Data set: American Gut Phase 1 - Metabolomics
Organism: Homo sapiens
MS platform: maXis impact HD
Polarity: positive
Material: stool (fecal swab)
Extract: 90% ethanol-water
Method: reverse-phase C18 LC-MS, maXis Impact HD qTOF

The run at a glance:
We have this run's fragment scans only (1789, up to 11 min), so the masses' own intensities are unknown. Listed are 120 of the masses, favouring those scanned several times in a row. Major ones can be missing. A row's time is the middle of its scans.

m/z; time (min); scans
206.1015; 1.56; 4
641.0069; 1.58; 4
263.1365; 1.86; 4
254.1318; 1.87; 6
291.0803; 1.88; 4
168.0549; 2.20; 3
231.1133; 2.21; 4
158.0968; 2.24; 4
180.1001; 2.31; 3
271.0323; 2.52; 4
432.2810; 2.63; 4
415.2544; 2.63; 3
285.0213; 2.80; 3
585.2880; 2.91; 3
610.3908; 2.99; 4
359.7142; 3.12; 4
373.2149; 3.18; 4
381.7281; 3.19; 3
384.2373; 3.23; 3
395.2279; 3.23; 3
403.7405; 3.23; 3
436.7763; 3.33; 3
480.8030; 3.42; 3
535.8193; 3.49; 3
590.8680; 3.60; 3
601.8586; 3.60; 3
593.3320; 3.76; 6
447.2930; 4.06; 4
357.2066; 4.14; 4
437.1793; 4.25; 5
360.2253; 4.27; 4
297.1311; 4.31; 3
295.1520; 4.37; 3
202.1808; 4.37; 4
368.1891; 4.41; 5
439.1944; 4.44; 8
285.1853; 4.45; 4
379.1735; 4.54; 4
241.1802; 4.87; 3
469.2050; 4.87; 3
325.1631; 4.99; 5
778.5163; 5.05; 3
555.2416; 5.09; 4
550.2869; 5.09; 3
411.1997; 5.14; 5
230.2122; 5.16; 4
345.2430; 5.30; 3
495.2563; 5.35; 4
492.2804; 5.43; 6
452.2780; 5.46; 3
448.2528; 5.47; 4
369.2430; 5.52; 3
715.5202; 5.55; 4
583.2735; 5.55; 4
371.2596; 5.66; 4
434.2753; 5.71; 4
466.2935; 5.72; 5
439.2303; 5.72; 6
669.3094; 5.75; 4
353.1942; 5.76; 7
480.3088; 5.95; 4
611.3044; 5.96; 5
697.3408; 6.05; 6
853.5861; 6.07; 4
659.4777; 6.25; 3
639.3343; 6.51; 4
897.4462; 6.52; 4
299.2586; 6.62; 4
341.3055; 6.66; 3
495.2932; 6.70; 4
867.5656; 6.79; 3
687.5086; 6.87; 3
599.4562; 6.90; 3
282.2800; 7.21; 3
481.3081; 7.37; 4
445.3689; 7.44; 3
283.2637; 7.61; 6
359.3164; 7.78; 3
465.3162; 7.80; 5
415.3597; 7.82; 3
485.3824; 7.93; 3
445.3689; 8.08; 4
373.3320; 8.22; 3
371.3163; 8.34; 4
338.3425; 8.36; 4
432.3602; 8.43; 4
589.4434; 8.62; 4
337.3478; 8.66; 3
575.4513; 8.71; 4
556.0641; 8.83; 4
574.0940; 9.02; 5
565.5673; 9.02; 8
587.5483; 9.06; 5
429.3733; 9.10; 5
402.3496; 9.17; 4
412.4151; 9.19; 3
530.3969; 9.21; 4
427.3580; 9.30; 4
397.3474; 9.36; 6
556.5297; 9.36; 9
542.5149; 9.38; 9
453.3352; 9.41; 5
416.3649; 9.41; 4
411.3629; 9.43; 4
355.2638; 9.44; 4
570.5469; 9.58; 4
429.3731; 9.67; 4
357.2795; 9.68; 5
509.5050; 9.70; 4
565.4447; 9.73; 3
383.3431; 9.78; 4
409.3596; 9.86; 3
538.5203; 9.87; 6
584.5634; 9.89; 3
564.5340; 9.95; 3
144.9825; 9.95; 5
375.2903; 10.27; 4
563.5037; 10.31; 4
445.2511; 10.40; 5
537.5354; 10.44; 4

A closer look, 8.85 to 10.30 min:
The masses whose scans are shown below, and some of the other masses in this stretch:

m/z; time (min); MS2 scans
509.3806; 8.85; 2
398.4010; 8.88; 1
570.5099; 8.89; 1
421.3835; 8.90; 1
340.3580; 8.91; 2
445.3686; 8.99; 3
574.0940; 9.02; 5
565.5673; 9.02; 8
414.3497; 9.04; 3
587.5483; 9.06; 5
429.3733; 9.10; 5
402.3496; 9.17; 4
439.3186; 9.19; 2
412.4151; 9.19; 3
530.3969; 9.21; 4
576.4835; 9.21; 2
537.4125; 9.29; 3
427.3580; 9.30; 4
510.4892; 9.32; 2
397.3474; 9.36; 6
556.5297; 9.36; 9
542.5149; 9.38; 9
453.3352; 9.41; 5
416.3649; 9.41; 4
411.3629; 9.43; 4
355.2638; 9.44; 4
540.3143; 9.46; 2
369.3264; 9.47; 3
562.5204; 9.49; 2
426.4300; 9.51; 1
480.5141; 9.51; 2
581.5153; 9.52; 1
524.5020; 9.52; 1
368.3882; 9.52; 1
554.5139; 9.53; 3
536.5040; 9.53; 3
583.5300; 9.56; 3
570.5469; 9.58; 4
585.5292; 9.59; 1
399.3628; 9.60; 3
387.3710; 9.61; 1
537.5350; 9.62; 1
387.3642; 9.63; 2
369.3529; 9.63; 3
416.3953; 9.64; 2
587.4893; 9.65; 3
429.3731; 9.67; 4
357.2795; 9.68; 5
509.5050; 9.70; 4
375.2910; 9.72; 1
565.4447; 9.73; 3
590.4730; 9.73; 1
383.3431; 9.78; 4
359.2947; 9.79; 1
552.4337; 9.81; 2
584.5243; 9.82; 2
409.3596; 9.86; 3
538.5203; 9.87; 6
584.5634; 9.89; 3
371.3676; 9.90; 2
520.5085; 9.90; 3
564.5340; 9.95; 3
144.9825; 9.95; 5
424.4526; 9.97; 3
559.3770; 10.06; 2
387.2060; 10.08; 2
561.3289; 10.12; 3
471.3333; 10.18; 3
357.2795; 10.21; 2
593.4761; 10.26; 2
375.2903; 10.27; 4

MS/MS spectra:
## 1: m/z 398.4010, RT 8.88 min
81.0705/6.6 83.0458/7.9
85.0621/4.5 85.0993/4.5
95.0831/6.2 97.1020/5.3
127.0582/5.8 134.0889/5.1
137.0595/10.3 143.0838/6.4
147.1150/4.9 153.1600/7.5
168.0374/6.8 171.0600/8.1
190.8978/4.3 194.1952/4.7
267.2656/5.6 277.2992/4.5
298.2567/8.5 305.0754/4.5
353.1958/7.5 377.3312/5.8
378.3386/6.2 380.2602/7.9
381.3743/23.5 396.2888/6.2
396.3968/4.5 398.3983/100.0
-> Tentative composition C25H52NO2+. This scan alone may not settle the call.

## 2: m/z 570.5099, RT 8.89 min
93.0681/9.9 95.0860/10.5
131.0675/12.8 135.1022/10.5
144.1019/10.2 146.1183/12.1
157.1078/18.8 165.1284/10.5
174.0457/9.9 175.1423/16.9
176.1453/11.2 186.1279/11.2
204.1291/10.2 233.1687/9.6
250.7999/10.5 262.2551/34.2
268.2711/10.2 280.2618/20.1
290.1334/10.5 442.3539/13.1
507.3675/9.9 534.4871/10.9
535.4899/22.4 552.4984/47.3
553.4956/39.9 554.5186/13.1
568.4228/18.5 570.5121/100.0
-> Tentative composition C34H68NO5+.

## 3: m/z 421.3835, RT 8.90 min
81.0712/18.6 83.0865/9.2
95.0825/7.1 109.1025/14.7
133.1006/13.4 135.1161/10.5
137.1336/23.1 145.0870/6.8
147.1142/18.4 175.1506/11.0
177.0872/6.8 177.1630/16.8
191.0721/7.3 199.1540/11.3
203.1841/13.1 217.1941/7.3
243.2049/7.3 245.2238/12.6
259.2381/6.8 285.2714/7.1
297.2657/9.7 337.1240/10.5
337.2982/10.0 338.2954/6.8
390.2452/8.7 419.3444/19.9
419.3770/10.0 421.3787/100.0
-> By mass alone: 145.0870 C7H13O3+, 137.1336 C10H17+, 133.1006 C10H13+, 83.0865 C6H11+. Formula: undetermined. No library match.

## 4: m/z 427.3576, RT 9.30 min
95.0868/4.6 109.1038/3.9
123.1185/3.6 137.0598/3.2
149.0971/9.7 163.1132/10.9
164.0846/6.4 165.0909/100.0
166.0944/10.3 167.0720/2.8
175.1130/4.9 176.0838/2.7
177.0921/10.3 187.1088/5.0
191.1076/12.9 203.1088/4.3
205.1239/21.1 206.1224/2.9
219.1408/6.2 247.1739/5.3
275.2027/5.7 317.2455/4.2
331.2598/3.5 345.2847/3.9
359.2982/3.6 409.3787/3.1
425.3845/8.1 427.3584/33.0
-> C29H47O2+; most likely C29H46O2 as [M+H]+. No structure assigned. Confidence 0.95.
Structure candidates for C29H46O2 [M+H]+, most likely first: 0.38 CC(C)=CCCC(C)=CCCC(C)CCCC1(C)CCc2c(C)c(O)c(C)c(C)c2O1; 0.07 C=CC(C(C)CCC=C(C)CCCC(C)C)C1(C)CCc2c(C)c(O)c(C)c(C)c2O1; 0.04 Cc1c(C)c2c(c(C)c1O)CCC(C)(CCCC(C)CC=CC(C)C=CCC(C)C)O2; 0.03 CC(C)=CCCC(C)CCCC(C)=CCCC1(C)CCc2c(C)c(O)c(C)c(C)c2O1 (in silico); 0.48 other
Peak assignments: m/z 149.0971 C10H13O+; m/z 165.0909 C10H13O2+; m/z 175.1130 C12H15O+; m/z 177.0921 C11H13O2+; m/z 191.1076 C12H15O2+; m/z 205.1239 C13H17O2+; m/z 427.3584 C29H47O2+ (precursor)

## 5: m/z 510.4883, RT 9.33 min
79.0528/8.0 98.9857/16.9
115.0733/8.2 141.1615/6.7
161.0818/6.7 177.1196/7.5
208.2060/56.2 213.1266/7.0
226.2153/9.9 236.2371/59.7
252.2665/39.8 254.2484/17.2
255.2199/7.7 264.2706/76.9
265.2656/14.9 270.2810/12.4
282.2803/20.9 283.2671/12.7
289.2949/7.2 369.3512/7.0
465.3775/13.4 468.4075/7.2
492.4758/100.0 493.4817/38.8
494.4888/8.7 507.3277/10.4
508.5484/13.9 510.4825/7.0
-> [M+H]+ of Cer 32:1;O2, C32H63NO3 (rule-based lipid annotation).
Peak assignments: m/z 208.2060 C14H26N+; m/z 236.2371 C16H30N+; m/z 254.2484 C16H32NO+; m/z 270.2810 C17H36NO+; m/z 282.2803 C18H36NO+; m/z 492.4758 C32H62NO2+ (loss of H2O)

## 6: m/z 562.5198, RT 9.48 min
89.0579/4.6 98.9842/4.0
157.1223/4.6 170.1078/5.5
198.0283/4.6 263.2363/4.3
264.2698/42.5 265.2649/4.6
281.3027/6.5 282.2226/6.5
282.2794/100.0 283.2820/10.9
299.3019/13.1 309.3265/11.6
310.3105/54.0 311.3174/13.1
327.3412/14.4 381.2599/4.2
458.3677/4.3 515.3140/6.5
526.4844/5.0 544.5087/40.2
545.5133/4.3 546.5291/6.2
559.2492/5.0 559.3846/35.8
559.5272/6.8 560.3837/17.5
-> The fragments point to ceramide: Cer 18:1;O2/18:2, C36H67NO3, [M+H]+.
Peak assignments: m/z 157.1223 C9H17O2+; m/z 263.2363 C18H31O+; m/z 264.2698 C18H34N+; m/z 282.2226 C20H28N+; m/z 282.2794 C18H36NO+; m/z 310.3105 C20H40NO+; m/z 544.5087 C36H66NO2+ (loss of H2O)

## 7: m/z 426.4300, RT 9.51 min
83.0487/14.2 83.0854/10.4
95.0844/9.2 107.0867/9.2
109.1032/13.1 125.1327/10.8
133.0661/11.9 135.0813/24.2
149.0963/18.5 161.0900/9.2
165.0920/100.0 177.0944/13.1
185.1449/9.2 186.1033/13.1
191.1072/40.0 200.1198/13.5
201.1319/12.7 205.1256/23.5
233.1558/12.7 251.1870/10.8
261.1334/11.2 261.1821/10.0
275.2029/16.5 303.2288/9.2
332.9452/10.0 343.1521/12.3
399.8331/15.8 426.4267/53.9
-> Candidate ion formulas, none certain: C27H56NO2+, score 0.55. If right, neutral C27H55NO2, [M+H]+. Under C27H56NO2+: fragments: 125.1327 C9H17+, 83.0854 C6H11+, 83.0487 C5H7O+. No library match.

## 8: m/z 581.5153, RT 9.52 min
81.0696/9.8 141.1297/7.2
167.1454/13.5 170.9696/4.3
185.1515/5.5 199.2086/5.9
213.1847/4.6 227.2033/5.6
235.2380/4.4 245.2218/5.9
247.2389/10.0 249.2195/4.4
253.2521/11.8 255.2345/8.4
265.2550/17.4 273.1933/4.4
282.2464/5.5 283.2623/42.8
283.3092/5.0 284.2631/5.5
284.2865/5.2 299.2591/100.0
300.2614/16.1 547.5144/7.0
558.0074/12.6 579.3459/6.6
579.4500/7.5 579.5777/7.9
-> Tentative composition C36H69O5+.
Peak assignments: m/z 81.0696 C6H9+; m/z 213.1847 C13H25O2+; m/z 253.2521 C17H33O+; m/z 283.2623 C18H35O2+; m/z 299.2591 C18H35O3+

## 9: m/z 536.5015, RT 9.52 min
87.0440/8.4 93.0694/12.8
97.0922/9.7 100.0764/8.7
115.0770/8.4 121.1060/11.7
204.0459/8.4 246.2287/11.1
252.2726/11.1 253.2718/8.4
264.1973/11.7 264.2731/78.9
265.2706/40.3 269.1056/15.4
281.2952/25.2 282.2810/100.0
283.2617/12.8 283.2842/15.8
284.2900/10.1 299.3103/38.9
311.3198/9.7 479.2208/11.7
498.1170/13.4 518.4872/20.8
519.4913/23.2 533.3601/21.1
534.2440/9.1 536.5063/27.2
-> C34H66NO3+; most likely C34H65NO3 as [M+H]+. No structure assigned. Some main peaks are unassigned, so the spectrum may be mixed.

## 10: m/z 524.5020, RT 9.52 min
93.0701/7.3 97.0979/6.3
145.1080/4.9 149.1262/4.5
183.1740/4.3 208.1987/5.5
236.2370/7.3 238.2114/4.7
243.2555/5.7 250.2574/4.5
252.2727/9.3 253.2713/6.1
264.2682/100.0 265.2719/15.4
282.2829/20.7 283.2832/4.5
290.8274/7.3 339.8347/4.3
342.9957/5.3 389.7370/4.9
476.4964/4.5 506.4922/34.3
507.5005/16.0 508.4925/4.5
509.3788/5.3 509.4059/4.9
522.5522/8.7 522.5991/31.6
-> C33H66NO3+; most likely C33H65NO3 as [M+H]+. No structure assigned. Confidence 0.97.
Peak assignments: m/z 93.0701 C7H9+; m/z 183.1740 C12H23O+; m/z 236.2370 C16H30N+; m/z 264.2682 C18H34N+; m/z 506.4922 C33H64NO2+ (loss of H2O)

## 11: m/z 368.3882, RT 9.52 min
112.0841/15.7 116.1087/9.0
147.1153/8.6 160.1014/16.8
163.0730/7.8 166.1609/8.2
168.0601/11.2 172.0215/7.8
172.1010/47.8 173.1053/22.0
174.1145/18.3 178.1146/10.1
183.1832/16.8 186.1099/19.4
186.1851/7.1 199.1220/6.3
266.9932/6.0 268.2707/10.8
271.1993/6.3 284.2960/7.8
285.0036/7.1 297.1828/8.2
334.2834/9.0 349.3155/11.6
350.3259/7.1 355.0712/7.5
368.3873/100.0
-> Tentative composition C24H50NO+. This scan alone may not settle the call. Some main peaks are unassigned, so the spectrum may be mixed.

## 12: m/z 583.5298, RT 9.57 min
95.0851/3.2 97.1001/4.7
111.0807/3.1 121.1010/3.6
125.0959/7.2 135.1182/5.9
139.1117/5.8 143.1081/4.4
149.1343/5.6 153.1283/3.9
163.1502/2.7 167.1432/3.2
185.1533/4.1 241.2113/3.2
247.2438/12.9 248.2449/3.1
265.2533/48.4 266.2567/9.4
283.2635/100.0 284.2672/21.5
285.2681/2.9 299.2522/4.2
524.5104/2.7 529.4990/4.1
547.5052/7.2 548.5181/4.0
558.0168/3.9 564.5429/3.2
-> C36H71O5+; most likely C36H70O5 as [M+H]+. No structure assigned. Confidence 0.97.
Structure candidates for C36H70O5 [M+H]+, most likely first: 0.13 12-(12-hydroxyoctadecanoyloxy)octadecanoic acid, CCCCCCC(O)CCCCCCCCCCC(=O)OC(CCCCCC)CCCCCCCCCCC(=O)O; 0.06 12-(7-hydroxyoctadecanoyloxy)octadecanoic acid, CCCCCCCCCCCC(O)CCCCCC(=O)OC(CCCCCC)CCCCCCCCCCC(=O)O; 0.81 other
Peak assignments: m/z 125.0959 C8H13O+; m/z 139.1117 C9H15O+; m/z 185.1533 C11H21O2+; m/z 247.2438 C18H31+; m/z 265.2533 C18H33O+; m/z 283.2635 C18H35O2+; m/z 529.4990 C36H65O2+ (loss of 3 H2O)

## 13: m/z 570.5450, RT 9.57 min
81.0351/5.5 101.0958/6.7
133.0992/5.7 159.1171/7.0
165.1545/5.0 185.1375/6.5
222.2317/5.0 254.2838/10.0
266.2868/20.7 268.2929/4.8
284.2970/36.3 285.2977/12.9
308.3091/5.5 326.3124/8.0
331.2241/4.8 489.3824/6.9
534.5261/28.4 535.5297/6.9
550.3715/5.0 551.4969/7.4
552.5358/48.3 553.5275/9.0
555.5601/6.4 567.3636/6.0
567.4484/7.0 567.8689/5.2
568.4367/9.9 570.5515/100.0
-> Precursor loses H2O to 552.5358, 2 H2O to 534.5261. By mass alone: 159.1171 C12H15+. Formula: undetermined. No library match.

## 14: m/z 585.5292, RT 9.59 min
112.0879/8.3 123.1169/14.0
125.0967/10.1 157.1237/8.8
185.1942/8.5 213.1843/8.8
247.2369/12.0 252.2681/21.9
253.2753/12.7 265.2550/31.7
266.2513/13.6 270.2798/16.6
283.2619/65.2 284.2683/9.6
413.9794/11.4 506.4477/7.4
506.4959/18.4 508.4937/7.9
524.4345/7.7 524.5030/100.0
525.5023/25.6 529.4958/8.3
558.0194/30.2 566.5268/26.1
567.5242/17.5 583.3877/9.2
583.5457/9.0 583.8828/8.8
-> Tentative composition C35H70NO5+. What was isolated is the M+1 isotope of that ion. Confidence 0.80.

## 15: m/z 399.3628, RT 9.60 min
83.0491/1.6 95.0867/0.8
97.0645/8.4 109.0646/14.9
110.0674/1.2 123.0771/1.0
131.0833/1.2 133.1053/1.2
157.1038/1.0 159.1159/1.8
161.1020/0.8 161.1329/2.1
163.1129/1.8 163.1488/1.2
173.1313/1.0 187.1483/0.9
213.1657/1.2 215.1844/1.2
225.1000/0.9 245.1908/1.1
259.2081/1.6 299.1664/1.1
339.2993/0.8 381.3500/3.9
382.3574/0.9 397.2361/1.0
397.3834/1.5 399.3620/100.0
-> C28H47O+; most likely C28H46O as [M+H]+. No structure assigned. Confidence 0.93. Likely class: Steroids and steroid derivatives.
Structure candidates for C28H46O [M+H]+, most likely first: 0.48 campest-4-en-3-one, CC(C)C(C)CCC(C)C1CCC2C3CCC4=CC(=O)CCC4(C)C3CCC12C; 0.10 CCC(C)CCCC(C)C1CCC2C3CCC4=CC(=O)CCC4(C)C3CCC12C; 0.04 CCC(CCCC1CCC2C3CCC4=CC(=O)CCC4(C)C3CCC12C)C(C)C; 0.04 CC(C)CCCC(C)C1CCC2C3C(C)CC4=CC(=O)CCC4(C)C3CCC12C; 0.04 CC(C)CCCC(C)C1CCC2C3CC(C)C4=CC(=O)CCC4(C)C3CCC12C; 0.30 other
Peak assignments: m/z 83.0491 C5H7O+; m/z 97.0645 C6H9O+; m/z 109.0646 C7H9O+; m/z 161.1329 C12H17+; m/z 163.1129 C11H15O+; m/z 163.1488 C12H19+; m/z 187.1483 C14H19+; m/z 245.1908 C17H25O+ (loss of C11H22); m/z 381.3500 C28H45+ (loss of H2O); m/z 399.3620 C28H47O+ (precursor)

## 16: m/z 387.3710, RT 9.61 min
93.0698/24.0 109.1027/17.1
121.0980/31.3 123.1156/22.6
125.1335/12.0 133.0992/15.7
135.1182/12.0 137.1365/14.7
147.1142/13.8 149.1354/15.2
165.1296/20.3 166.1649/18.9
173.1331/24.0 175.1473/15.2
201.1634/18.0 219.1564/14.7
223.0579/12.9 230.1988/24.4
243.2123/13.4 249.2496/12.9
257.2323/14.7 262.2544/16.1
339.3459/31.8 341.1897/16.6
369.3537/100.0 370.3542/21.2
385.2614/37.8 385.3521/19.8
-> By mass alone: 173.1331 C13H17+, 125.1335 C9H17+, 93.0698 C7H9+. Formula: undetermined. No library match.

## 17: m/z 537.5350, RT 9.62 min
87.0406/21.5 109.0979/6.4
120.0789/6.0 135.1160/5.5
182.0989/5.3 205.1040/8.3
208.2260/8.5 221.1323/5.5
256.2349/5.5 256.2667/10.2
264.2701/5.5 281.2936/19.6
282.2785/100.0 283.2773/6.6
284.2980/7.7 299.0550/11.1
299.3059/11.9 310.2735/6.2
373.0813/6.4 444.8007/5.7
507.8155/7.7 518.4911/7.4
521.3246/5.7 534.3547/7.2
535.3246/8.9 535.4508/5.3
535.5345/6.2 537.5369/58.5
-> Tentative composition C34H69N2O2+. Confidence 0.83. Likely class: Fatty Acyls.
Structure candidates for C34H68N2O2 [M+H]+, most likely first: 0.21 N-[2-(hexadecanoylamino)ethyl]hexadecanamide, CCCCCCCCCCCCCCCC(=O)NCCNC(=O)CCCCCCCCCCCCCCC; 0.04 2-hexyl-N-[2-(2-hexyldecanoylamino)ethyl]decanamide, CCCCCCCCC(CCCCCC)C(=O)NCCNC(=O)C(CCCCCC)CCCCCCCC; 0.75 other
Peak assignments: m/z 135.1160 C10H15+; m/z 264.2701 C18H34N+; m/z 282.2785 C18H36NO+; m/z 299.3059 C18H39N2O+; m/z 310.2735 C19H36NO2+; m/z 537.5369 C34H69N2O2+ (precursor)

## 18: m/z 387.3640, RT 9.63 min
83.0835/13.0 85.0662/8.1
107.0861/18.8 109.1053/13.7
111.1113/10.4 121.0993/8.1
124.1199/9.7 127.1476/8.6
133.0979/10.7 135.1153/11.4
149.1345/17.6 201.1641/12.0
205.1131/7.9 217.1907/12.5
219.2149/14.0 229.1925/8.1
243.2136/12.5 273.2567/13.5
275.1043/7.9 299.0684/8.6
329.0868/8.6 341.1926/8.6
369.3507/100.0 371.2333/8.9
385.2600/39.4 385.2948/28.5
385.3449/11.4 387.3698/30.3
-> Tentative composition C27H47O+.

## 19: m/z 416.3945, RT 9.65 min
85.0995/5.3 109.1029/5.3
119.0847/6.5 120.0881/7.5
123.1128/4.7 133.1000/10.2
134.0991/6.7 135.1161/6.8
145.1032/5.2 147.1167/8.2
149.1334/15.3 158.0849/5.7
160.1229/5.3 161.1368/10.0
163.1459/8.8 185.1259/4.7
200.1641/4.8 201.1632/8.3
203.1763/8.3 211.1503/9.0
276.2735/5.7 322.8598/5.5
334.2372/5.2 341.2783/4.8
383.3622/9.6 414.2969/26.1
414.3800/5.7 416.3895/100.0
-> By mass alone: 149.1334 C11H17+, 147.1167 C11H15+. Formula: undetermined. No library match.

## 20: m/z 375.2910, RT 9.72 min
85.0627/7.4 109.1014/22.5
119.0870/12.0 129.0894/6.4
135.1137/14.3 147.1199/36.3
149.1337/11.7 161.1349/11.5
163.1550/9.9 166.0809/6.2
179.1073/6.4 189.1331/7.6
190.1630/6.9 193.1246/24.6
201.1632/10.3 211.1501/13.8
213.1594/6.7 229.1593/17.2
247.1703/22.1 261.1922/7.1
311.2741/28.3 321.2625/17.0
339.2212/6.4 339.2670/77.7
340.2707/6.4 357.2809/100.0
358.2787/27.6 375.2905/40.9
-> The ion is C24H39O3+. Confidence 0.94.
Peak assignments: m/z 109.1014 C8H13+; m/z 179.1073 C11H15O2+ (loss of C13H24O); m/z 201.1632 C15H21+ (loss of C9H18O3); m/z 229.1593 C16H21O+ (loss of C8H18O2); m/z 247.1703 C16H23O2+ (loss of C8H16O); m/z 311.2741 C23H35+ (loss of CH2O2 + H2O); m/z 339.2670 C24H35O+ (loss of 2 H2O); m/z 357.2809 C24H37O2+ (loss of H2O); m/z 375.2905 C24H39O3+ (precursor)

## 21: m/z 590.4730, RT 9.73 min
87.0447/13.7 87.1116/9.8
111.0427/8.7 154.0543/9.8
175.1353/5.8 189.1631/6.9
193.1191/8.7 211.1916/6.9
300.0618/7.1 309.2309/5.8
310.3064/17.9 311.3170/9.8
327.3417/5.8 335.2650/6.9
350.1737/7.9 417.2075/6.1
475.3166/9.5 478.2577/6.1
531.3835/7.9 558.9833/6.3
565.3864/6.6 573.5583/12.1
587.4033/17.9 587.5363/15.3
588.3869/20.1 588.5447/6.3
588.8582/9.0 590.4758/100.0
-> Tentative composition C34H65NNaO5+. This ion alone may not settle the call.

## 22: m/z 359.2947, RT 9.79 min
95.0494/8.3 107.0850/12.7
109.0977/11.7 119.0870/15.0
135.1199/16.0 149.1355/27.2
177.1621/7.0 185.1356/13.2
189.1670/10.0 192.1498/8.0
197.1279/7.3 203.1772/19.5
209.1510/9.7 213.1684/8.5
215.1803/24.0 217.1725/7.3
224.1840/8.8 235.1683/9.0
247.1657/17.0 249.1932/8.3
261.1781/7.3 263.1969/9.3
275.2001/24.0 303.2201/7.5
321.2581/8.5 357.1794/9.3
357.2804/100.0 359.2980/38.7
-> Tentative composition C24H39O2+.

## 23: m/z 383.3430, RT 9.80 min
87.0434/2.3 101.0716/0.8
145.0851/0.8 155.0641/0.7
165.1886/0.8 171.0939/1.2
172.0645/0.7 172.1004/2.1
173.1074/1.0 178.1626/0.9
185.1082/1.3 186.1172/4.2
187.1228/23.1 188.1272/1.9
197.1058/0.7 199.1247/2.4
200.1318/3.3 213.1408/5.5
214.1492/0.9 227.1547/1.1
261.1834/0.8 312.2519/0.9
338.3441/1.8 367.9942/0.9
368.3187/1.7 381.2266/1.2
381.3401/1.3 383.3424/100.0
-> Tentative composition C26H43N2+. This scan alone may not settle the call. Confidence 0.82.
Peak assignments: m/z 173.1074 C11H13N2+; m/z 185.1082 C12H13N2+ (loss of C14H30); m/z 187.1228 C12H15N2+ (loss of C14H28); m/z 200.1318 C13H16N2+•; m/z 227.1547 C15H19N2+ (loss of C11H24); m/z 383.3424 C26H43N2+ (precursor)

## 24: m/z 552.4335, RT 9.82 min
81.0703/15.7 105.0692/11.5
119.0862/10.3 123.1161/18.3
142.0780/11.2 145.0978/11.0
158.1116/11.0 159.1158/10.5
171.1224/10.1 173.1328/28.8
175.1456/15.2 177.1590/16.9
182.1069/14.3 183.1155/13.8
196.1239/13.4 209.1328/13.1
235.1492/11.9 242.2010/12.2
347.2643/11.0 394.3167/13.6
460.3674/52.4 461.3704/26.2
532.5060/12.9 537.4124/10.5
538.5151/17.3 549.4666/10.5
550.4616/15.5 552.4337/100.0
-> Precursor loses C3H9NO2 to 461.3704. By mass alone: 173.1328 C13H17+, 123.1161 C9H15+, 119.0862 C9H11+, 105.0692 C8H9+, 81.0703 C6H9+. Formula: undetermined. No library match.

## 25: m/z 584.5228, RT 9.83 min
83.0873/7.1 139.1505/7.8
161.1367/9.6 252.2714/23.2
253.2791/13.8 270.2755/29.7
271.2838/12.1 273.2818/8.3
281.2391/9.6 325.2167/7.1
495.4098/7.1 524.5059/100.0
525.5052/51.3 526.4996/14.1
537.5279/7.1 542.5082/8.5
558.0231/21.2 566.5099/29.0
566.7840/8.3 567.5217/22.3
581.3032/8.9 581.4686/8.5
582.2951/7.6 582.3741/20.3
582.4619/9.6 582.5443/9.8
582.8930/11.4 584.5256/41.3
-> Tentative composition C35H70NO5+.

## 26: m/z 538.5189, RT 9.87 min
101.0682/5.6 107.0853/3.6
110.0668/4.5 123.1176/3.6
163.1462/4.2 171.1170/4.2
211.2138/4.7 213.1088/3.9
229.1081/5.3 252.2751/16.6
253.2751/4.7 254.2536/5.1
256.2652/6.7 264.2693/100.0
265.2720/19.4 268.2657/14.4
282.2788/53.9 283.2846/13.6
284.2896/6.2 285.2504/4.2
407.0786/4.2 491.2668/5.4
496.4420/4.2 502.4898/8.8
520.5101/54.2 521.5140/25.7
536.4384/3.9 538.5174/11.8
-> The fragments point to ceramide: Cer 18:1;O2/16:0, C34H67NO3, [M+H]+.
Peak assignments: m/z 171.1170 C13H15+; m/z 256.2652 C16H34NO+; m/z 264.2693 C18H34N+; m/z 282.2788 C18H36NO+; m/z 520.5101 C34H66NO2+ (loss of H2O); m/z 538.5174 C34H68NO3+ (precursor)

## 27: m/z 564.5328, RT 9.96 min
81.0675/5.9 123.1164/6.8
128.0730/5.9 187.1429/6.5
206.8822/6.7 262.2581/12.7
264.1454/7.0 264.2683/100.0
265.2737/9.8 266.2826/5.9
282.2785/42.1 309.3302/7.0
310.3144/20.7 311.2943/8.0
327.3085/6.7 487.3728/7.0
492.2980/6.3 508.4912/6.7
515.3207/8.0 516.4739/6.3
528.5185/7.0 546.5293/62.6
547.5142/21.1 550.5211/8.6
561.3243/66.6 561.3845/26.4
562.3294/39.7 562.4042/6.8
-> [M+H]+ of Cer 18:1;O2/18:1, C36H69NO3 (rule-based lipid annotation).
Peak assignments: m/z 123.1164 C9H15+; m/z 264.2683 C18H34N+; m/z 282.2785 C18H36NO+; m/z 311.2943 C20H39O2+; m/z 550.5211 C35H68NO3+ (loss of CH2)

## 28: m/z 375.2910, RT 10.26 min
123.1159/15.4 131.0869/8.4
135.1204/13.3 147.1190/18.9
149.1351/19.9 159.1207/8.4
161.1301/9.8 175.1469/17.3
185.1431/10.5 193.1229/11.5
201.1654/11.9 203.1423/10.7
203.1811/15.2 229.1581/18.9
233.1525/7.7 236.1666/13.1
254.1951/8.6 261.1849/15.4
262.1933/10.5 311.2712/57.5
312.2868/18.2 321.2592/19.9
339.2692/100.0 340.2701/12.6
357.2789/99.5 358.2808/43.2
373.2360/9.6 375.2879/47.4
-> The ion is C24H39O3+. Confidence 0.96.
Peak assignments: m/z 193.1229 C12H17O2+ (loss of C12H22O); m/z 203.1423 C14H19O+ (loss of C10H20O2); m/z 229.1581 C16H21O+ (loss of C8H18O2); m/z 233.1525 C15H21O2+ (loss of C9H18O); m/z 261.1849 C17H25O2+ (loss of C7H14O); m/z 262.1933 C17H26O2+•; m/z 321.2592 C24H33+ (loss of 3 H2O); m/z 339.2692 C24H35O+ (loss of 2 H2O); m/z 357.2789 C24H37O2+ (loss of H2O); m/z 375.2879 C24H39O3+ (precursor)

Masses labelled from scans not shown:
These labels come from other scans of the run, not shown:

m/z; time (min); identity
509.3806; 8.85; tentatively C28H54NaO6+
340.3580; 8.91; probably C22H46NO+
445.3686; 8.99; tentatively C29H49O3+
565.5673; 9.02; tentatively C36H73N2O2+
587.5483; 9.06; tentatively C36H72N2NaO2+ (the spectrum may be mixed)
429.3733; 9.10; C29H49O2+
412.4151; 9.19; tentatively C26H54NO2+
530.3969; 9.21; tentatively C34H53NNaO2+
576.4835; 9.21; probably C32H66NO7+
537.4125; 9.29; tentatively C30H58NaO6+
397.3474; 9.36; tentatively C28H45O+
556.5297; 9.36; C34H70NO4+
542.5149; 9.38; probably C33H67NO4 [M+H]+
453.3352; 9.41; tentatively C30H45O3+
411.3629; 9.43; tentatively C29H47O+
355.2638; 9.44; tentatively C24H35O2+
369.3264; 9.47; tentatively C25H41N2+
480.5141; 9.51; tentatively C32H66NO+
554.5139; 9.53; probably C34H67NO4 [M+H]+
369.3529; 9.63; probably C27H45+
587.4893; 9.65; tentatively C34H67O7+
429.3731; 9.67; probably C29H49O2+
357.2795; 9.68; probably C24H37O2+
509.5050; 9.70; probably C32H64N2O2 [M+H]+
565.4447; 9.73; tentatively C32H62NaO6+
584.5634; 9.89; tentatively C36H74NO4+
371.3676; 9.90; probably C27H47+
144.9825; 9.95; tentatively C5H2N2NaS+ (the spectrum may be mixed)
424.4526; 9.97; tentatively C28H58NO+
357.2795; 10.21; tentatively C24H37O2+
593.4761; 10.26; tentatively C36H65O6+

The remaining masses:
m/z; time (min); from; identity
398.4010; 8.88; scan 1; tentatively C25H52NO2+
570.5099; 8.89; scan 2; tentatively C34H68NO5+
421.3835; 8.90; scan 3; unknown
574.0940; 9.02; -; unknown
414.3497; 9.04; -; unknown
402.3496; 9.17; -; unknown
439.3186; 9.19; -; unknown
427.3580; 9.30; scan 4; probably C29H46O2 [M+H]+
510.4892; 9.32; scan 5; Cer 32:1;O2, C32H63NO3 [M+H]+
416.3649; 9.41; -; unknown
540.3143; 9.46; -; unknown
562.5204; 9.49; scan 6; Cer 18:1;O2/18:2, C36H67NO3 [M+H]+
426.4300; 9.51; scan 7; unknown
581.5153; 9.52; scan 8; tentatively C36H69O5+
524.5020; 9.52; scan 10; probably C33H65NO3 [M+H]+
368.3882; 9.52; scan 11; tentatively C24H50NO+ (the spectrum may be mixed)
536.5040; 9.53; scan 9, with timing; probably [M+H-H2O]+ of the molecule that gives 554.5139 (C34H67NO4)
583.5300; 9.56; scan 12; probably C36H70O5 [M+H]+
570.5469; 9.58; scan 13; unknown
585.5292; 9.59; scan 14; perhaps an isotope peak of C35H70NO5+
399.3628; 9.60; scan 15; probably C28H46O [M+H]+
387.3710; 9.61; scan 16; unknown
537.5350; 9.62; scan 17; tentatively C34H69N2O2+
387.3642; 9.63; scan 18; tentatively C27H47O+
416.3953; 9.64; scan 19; unknown
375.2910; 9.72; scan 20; C24H39O3+
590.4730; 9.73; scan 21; tentatively C34H65NNaO5+
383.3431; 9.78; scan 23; tentatively C26H43N2+
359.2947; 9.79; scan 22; tentatively C24H39O2+
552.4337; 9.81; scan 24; unknown
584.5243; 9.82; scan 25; tentatively C35H70NO5+
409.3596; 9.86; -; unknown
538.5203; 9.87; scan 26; Cer 18:1;O2/16:0, C34H67NO3 [M+H]+
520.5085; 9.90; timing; probably [M+H-H2O]+ of the molecule that gives 538.5203 (Cer 18:1;O2/16:0)
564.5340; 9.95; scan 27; Cer 18:1;O2/18:1, C36H69NO3 [M+H]+
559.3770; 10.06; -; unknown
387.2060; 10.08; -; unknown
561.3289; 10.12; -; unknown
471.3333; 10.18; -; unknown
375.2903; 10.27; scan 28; C24H39O3+

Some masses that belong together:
- At 9.53 min, 2 masses probably come from one molecule, C34H67NO4: 554.5139 [M+H]+ and 536.5040 [M+H-H2O]+.
- At 9.87 min, 2 masses probably come from one molecule, Cer 18:1;O2/16:0 (C34H67NO3): 538.5203 [M+H]+ and 520.5085 [M+H-H2O]+.